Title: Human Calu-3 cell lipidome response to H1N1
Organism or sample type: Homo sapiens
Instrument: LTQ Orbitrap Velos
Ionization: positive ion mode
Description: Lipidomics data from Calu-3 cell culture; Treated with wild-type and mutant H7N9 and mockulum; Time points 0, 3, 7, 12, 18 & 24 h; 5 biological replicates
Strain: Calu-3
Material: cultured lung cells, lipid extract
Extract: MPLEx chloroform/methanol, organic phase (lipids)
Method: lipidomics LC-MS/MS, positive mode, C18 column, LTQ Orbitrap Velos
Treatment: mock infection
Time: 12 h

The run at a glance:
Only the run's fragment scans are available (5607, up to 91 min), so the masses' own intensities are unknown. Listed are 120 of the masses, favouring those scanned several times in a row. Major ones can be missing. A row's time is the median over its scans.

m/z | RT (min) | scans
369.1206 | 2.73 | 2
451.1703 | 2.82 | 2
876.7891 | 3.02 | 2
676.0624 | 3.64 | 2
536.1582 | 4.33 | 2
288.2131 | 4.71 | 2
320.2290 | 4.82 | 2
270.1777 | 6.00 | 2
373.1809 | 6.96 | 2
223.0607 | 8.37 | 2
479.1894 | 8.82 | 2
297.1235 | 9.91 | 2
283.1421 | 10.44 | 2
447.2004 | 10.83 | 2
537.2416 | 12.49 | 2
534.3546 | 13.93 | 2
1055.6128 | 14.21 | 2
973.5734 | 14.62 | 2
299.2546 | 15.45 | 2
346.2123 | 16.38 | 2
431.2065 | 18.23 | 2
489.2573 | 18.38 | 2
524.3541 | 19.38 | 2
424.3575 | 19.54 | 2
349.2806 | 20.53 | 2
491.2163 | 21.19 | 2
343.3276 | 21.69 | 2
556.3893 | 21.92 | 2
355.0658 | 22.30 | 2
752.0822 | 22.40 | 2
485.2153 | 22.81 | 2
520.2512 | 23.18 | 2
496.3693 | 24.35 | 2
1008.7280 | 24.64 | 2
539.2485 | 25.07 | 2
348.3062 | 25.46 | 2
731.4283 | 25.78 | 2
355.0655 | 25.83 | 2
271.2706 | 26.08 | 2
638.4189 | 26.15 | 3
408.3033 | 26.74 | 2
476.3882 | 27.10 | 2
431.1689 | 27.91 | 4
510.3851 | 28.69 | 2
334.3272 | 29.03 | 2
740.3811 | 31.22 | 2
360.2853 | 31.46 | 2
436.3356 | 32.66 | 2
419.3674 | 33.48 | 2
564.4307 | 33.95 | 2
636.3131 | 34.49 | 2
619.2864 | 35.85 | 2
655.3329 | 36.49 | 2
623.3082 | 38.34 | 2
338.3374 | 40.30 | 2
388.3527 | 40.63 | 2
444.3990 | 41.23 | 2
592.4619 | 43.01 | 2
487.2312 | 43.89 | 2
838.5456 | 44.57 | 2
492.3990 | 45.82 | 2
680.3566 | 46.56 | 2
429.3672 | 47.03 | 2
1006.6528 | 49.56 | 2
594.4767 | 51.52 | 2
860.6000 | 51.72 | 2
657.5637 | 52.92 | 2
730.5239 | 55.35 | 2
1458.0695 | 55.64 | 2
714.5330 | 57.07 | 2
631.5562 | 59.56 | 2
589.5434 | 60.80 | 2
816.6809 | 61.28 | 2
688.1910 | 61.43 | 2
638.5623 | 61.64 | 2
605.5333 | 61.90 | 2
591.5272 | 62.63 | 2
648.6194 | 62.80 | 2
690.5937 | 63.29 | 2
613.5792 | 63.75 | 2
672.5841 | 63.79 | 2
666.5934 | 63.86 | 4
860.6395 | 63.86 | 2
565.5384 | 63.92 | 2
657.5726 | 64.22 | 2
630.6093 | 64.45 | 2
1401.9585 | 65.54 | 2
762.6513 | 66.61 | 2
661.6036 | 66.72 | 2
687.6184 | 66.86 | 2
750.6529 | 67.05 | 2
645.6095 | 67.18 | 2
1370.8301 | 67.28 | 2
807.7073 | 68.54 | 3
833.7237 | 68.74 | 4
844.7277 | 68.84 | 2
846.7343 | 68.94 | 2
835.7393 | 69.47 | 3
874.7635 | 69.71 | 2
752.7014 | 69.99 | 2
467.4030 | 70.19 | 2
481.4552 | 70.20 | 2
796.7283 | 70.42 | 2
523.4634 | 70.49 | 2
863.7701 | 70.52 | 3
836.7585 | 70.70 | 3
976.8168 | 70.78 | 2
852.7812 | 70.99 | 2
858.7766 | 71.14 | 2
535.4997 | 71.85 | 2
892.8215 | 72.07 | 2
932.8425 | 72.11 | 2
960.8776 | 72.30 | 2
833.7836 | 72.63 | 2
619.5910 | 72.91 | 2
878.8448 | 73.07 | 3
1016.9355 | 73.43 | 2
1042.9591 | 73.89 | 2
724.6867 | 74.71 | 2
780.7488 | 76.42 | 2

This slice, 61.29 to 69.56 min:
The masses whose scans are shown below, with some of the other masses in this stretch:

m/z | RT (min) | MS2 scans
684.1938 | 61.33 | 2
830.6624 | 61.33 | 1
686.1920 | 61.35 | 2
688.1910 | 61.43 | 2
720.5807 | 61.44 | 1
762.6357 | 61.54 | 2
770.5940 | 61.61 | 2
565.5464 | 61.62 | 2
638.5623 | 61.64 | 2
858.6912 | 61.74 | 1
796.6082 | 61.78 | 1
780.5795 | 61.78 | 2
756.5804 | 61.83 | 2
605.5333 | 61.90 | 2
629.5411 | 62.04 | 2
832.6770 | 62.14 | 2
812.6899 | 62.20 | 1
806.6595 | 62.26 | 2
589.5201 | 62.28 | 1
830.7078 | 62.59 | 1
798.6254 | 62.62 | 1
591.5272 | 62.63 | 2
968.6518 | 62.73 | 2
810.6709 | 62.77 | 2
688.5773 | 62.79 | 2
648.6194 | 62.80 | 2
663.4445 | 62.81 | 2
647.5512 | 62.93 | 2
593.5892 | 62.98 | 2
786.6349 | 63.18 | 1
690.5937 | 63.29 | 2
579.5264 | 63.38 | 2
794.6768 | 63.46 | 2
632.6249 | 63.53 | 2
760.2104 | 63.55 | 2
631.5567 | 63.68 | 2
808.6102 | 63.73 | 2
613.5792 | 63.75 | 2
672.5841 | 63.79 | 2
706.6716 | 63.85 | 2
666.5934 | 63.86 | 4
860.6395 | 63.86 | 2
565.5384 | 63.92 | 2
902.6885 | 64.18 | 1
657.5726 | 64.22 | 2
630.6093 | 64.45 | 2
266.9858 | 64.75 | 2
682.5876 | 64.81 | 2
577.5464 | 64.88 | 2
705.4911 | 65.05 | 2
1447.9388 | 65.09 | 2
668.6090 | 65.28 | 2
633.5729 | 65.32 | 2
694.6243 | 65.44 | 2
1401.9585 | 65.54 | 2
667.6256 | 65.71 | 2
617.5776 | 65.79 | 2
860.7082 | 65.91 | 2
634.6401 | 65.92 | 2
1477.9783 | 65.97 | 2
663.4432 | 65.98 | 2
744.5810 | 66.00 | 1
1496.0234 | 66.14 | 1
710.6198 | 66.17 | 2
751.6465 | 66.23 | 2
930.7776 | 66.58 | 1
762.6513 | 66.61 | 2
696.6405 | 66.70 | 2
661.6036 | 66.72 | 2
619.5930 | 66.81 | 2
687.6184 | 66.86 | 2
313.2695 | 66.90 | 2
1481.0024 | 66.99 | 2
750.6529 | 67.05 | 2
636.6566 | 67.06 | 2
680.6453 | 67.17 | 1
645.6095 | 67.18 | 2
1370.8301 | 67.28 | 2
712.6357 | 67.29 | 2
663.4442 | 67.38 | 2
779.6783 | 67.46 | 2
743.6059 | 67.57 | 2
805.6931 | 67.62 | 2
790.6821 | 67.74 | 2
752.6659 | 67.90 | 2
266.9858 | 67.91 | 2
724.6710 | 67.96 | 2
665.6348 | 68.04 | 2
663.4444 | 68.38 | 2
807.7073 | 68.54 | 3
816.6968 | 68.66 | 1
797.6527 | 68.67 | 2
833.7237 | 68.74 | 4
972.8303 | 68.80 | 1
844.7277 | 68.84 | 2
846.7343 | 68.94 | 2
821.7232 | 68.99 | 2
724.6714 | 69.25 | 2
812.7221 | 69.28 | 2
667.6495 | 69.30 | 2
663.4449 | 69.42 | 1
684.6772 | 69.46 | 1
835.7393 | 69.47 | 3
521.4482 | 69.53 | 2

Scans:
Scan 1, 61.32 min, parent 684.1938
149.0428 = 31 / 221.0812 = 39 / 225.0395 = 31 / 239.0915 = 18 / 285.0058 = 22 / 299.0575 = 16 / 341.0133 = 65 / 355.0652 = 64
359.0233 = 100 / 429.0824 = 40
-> Reads as siloxane background ion.

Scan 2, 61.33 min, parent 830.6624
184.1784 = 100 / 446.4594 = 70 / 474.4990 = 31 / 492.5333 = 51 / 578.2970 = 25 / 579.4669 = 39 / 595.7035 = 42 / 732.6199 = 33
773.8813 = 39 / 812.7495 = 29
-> Ion formula probably C47H93NO8P+.

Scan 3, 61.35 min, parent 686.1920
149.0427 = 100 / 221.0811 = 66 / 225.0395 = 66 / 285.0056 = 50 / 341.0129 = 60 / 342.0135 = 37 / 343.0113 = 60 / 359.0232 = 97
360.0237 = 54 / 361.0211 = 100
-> Reads as siloxane background ion.

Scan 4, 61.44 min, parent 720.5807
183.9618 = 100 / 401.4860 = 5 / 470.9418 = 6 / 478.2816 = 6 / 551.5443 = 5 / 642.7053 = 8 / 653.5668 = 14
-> Ion formula probably C40H81NO7P+. What was isolated is the M+2 isotope of that ion.

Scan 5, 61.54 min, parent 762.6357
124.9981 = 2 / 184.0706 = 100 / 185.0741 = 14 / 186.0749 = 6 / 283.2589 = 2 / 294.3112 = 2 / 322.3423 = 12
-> Ion formula C43H89NO7P+; adduct and structure open. This scan alone may not settle the call.

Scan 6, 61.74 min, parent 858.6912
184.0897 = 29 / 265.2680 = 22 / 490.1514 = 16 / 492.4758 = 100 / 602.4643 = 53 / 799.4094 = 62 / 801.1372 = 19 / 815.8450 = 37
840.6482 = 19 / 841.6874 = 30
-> Ion formula probably C49H97NO8P+. This scan alone may not settle the call.

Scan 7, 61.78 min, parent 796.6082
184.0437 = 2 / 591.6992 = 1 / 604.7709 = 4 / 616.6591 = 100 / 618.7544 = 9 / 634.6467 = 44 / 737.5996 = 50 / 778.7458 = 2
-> Ion formula probably C42H87NO10P+.

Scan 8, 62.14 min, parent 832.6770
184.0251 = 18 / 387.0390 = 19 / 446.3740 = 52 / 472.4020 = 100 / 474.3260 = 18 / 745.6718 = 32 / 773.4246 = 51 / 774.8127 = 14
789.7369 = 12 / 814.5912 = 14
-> Tentatively the lipid PC 39:0 (C47H94NO8P, [M+H]+). This scan alone may not settle the call.

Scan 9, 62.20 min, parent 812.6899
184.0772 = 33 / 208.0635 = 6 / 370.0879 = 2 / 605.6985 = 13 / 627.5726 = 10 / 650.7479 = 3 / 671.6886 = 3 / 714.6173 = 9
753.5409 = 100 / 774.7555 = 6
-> Peaks explained: 714.6173 C42H85NO5P+, 605.6985 C43H89+. Ion formula probably C48H95NO6P+. Much of the strong signal is not assigned to this ion.

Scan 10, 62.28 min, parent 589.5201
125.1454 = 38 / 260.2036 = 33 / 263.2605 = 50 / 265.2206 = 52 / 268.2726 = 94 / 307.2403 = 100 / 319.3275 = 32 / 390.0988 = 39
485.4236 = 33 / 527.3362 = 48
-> Ion formula probably C38H69O4+. This scan alone may not settle the call.

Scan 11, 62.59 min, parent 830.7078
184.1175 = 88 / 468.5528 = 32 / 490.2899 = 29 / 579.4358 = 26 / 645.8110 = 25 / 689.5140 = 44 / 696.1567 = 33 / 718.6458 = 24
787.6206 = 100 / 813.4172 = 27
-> Ion formula probably C47H97N3O6P+. Another ion of the same compound would help confirm this.

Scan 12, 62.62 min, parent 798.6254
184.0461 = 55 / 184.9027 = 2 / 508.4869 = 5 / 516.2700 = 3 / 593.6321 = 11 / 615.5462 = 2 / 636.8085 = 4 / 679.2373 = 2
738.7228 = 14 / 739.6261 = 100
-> Ion formula probably C44H88NNaO7P+. What was isolated is the M+2 isotope of that ion.

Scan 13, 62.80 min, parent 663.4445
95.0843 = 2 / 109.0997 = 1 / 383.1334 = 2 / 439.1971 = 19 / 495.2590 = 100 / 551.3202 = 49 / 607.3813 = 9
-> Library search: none. Ranked ion formulas (unconfirmed): C38H63O9+, score 0.19.

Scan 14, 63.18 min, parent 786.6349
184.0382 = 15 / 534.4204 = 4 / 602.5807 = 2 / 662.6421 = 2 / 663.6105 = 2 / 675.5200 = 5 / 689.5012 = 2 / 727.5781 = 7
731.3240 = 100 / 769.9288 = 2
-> Ion formula probably C45H89NO7P+. This scan alone may not settle the call. Much of the strong signal is not assigned to this ion.

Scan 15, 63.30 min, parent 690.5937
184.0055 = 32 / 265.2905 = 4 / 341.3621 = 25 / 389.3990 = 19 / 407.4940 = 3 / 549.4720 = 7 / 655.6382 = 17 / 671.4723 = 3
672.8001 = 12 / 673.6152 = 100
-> Reads as inorganic or metal-containing ion. This scan alone may not settle the call.

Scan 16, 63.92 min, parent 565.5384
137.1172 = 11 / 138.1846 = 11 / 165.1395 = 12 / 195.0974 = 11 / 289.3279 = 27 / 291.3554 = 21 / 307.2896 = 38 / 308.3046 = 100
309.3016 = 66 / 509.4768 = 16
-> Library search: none. No confident formula. Neutral losses: C4H8 to 509.4768. By mass alone: 165.1395 C10H17N2+.

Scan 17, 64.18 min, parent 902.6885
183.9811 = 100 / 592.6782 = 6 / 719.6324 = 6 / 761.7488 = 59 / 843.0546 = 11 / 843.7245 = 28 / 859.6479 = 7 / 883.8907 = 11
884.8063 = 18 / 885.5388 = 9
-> Ion formula probably C50H97NO10P+. This scan alone may not settle the call.

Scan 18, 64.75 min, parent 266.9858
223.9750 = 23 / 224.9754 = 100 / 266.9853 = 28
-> Reads as inorganic or metal-containing ion.

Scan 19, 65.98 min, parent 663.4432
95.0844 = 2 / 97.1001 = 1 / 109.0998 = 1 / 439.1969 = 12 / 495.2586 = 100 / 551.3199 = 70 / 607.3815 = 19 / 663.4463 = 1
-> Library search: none. Ranked ion formulas (unconfirmed): C38H63O9+, score 0.12. Neutral losses: C4H8 to 607.3815.

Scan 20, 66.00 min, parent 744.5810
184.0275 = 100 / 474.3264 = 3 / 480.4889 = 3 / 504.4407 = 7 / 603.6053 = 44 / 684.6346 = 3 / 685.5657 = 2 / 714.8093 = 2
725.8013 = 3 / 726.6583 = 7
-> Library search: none. Ranked ion formulas (unconfirmed): C42H84NO5P2+, score 0.09.

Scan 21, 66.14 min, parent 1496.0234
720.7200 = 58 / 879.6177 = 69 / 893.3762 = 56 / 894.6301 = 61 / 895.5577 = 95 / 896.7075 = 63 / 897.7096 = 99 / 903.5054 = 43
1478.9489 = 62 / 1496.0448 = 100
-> Ion formula probably C81H150NaO18P2+. Another ion of the same compound would help confirm this. Much of the strong signal is not assigned to this ion.

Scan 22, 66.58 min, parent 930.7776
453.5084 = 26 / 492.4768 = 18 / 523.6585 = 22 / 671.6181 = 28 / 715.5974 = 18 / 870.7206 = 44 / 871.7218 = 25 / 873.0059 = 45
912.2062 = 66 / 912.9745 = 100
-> Fragments: 870.7206 C54H96NO7+, 671.6181 C41H83O6+, 492.4768 C32H62NO2+. Ion formula probably C57H104NO8+.

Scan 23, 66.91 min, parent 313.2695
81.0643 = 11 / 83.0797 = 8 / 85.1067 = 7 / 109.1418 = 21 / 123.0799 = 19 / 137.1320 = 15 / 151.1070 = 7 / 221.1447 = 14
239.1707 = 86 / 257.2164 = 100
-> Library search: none. No confident formula.

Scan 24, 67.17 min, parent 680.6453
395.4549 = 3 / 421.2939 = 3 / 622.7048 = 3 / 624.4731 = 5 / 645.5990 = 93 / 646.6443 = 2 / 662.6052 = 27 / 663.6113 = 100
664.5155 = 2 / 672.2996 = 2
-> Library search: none. Ranked ion formulas (unconfirmed): C43H87NO2P+, score 0.08.

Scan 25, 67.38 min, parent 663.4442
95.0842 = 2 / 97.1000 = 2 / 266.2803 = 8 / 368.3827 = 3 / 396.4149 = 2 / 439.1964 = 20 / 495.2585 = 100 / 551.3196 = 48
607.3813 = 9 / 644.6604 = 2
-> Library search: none. Ranked ion formulas (unconfirmed): C38H63O9+, score 0.11.

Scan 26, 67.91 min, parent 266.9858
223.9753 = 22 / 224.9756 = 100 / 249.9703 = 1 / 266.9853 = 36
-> Reads as inorganic or metal-containing ion.

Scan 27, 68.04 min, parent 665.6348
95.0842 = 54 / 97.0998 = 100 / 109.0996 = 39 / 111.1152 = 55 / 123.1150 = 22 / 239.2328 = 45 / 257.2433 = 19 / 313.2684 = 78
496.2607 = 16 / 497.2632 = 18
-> Reads as inorganic or metal-containing ion. This scan alone may not settle the call.

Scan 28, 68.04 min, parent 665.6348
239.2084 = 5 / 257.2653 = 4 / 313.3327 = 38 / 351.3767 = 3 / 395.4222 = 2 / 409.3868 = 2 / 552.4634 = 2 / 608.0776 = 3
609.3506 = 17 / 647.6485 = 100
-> Reads as inorganic or metal-containing ion. This scan alone may not settle the call.

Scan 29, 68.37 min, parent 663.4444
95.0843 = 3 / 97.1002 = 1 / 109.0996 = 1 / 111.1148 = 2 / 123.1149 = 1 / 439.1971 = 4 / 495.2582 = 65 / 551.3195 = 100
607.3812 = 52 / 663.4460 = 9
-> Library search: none. Ranked ion formulas (unconfirmed): C36H64NaO9+, score 0.28; C38H63O9+, score 0.11. Neutral losses: C4H8 to 607.3812.

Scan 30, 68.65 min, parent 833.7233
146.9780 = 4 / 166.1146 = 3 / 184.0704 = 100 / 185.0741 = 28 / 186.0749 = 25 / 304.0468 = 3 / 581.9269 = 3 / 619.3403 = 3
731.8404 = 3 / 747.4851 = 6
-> Ion formula probably C46H98N4O6P+. Another ion of the same compound would help confirm this.

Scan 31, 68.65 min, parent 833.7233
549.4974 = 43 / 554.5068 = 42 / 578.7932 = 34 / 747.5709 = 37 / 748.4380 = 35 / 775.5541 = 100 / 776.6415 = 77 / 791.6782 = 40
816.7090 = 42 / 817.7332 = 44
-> Ion formula probably C46H98N4O6P+. Another ion of the same compound would help confirm this.

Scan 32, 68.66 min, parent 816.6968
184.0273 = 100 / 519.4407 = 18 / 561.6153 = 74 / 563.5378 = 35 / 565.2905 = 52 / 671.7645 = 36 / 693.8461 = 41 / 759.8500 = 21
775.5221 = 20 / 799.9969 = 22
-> Ion formula probably C46H95N3O6P+. This scan alone may not settle the call.

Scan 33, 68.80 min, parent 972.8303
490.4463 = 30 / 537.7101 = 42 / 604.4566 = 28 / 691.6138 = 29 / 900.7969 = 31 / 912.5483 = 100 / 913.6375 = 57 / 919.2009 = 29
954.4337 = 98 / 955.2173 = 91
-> Ion formula probably C57H115NO8P+. This scan alone may not settle the call.

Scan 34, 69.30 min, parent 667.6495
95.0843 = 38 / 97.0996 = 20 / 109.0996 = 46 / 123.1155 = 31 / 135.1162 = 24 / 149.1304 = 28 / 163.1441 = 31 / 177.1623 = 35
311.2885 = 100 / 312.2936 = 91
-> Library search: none. No confident formula. By mass alone: 163.1441 C7H19N2O2+, 135.1162 C10H15+.

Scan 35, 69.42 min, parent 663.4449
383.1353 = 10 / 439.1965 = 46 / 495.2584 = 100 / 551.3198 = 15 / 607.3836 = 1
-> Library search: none. Ranked ion formulas (unconfirmed): C38H63O9+, score 0.29.

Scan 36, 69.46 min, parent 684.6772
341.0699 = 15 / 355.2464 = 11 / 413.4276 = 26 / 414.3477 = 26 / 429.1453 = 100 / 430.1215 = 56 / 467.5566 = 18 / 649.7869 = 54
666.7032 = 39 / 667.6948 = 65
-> Reads as siloxane background ion. This scan alone may not settle the call.

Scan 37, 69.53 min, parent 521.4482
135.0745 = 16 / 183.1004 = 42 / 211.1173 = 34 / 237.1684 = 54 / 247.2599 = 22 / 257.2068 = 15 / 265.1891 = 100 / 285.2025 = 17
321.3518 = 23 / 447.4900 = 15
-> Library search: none. No confident formula.

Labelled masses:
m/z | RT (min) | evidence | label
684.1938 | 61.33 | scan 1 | probably a siloxane background ion
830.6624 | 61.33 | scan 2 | tentatively C47H93NO8P+
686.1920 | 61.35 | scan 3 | probably a siloxane background ion
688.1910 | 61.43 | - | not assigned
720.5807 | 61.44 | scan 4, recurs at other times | perhaps an isotope peak of C40H81NO7P+ (perhaps background, or a peak's tail)
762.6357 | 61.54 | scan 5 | probably C43H89NO7P+
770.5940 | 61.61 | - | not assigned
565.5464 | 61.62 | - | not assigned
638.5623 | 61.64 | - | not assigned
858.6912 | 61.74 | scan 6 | tentatively C49H97NO8P+
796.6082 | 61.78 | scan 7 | tentatively C42H87NO10P+
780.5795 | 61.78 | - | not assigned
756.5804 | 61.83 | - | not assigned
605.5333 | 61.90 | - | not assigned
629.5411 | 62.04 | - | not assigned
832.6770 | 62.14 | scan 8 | tentatively PC 39:0, C47H94NO8P [M+H]+
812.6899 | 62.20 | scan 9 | tentatively C48H95NO6P+ (the spectrum may be mixed)
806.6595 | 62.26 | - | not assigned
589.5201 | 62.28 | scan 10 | tentatively C38H69O4+
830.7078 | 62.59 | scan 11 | tentatively C47H97N3O6P+
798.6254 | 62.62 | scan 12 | perhaps an isotope peak of C44H88NNaO7P+
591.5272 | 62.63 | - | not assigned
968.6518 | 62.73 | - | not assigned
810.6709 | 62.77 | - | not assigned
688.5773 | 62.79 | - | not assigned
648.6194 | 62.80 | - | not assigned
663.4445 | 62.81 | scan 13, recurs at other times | not assigned (perhaps background, or a peak's tail)
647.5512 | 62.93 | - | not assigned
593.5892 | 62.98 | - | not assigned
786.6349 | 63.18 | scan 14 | tentatively C45H89NO7P+ (the spectrum may be mixed)
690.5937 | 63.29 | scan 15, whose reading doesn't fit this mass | not assigned
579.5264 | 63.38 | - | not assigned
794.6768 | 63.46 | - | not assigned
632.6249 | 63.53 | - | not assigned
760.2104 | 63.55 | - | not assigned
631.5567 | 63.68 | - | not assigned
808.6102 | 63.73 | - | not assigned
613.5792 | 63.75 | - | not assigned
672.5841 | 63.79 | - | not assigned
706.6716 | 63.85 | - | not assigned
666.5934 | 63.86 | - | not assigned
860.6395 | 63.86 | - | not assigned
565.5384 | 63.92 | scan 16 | not assigned
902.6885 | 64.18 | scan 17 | tentatively C50H97NO10P+
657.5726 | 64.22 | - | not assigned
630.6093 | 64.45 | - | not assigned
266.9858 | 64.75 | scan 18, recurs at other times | probably an inorganic or metal-containing ion (perhaps background, or a peak's tail)
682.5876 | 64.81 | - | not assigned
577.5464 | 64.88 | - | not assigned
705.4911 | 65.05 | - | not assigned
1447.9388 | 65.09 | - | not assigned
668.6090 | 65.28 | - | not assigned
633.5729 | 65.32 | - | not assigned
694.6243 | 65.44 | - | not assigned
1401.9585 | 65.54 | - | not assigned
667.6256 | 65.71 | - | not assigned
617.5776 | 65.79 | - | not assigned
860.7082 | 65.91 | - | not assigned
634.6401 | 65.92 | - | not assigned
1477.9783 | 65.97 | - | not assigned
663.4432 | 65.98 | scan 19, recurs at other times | not assigned (perhaps background, or a peak's tail)
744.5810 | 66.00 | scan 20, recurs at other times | not assigned (perhaps background, or a peak's tail)
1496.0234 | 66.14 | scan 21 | tentatively C81H150NaO18P2+ (the spectrum may be mixed)
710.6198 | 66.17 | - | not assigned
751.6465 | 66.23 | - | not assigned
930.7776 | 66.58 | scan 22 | tentatively C57H104NO8+
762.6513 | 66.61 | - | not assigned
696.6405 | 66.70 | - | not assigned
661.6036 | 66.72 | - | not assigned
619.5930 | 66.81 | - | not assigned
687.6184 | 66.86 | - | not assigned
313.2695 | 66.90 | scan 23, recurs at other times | not assigned (perhaps background, or a peak's tail)
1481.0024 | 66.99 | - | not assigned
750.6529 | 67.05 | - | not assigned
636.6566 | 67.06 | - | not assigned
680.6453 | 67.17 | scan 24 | not assigned
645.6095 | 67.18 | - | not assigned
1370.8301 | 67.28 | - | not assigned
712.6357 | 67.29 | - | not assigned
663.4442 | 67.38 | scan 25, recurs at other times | not assigned (perhaps background, or a peak's tail)
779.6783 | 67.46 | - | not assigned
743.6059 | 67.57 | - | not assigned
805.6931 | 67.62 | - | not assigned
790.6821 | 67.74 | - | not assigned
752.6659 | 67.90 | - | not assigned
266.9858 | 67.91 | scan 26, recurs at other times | probably an inorganic or metal-containing ion (perhaps background, or a peak's tail)
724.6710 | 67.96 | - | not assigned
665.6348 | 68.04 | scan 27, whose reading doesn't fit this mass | not assigned
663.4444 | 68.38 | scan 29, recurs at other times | not assigned (perhaps background, or a peak's tail)
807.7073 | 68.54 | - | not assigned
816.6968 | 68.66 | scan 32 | tentatively C46H95N3O6P+
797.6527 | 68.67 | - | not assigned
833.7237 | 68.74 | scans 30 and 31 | tentatively C46H98N4O6P+
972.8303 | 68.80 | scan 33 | tentatively C57H115NO8P+
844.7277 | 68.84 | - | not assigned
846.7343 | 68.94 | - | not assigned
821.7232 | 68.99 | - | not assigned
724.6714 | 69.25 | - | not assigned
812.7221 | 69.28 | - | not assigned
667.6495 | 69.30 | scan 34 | not assigned
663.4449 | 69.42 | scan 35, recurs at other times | not assigned (perhaps background, or a peak's tail)
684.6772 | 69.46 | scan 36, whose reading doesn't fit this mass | not assigned
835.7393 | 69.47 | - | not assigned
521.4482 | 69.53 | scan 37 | not assigned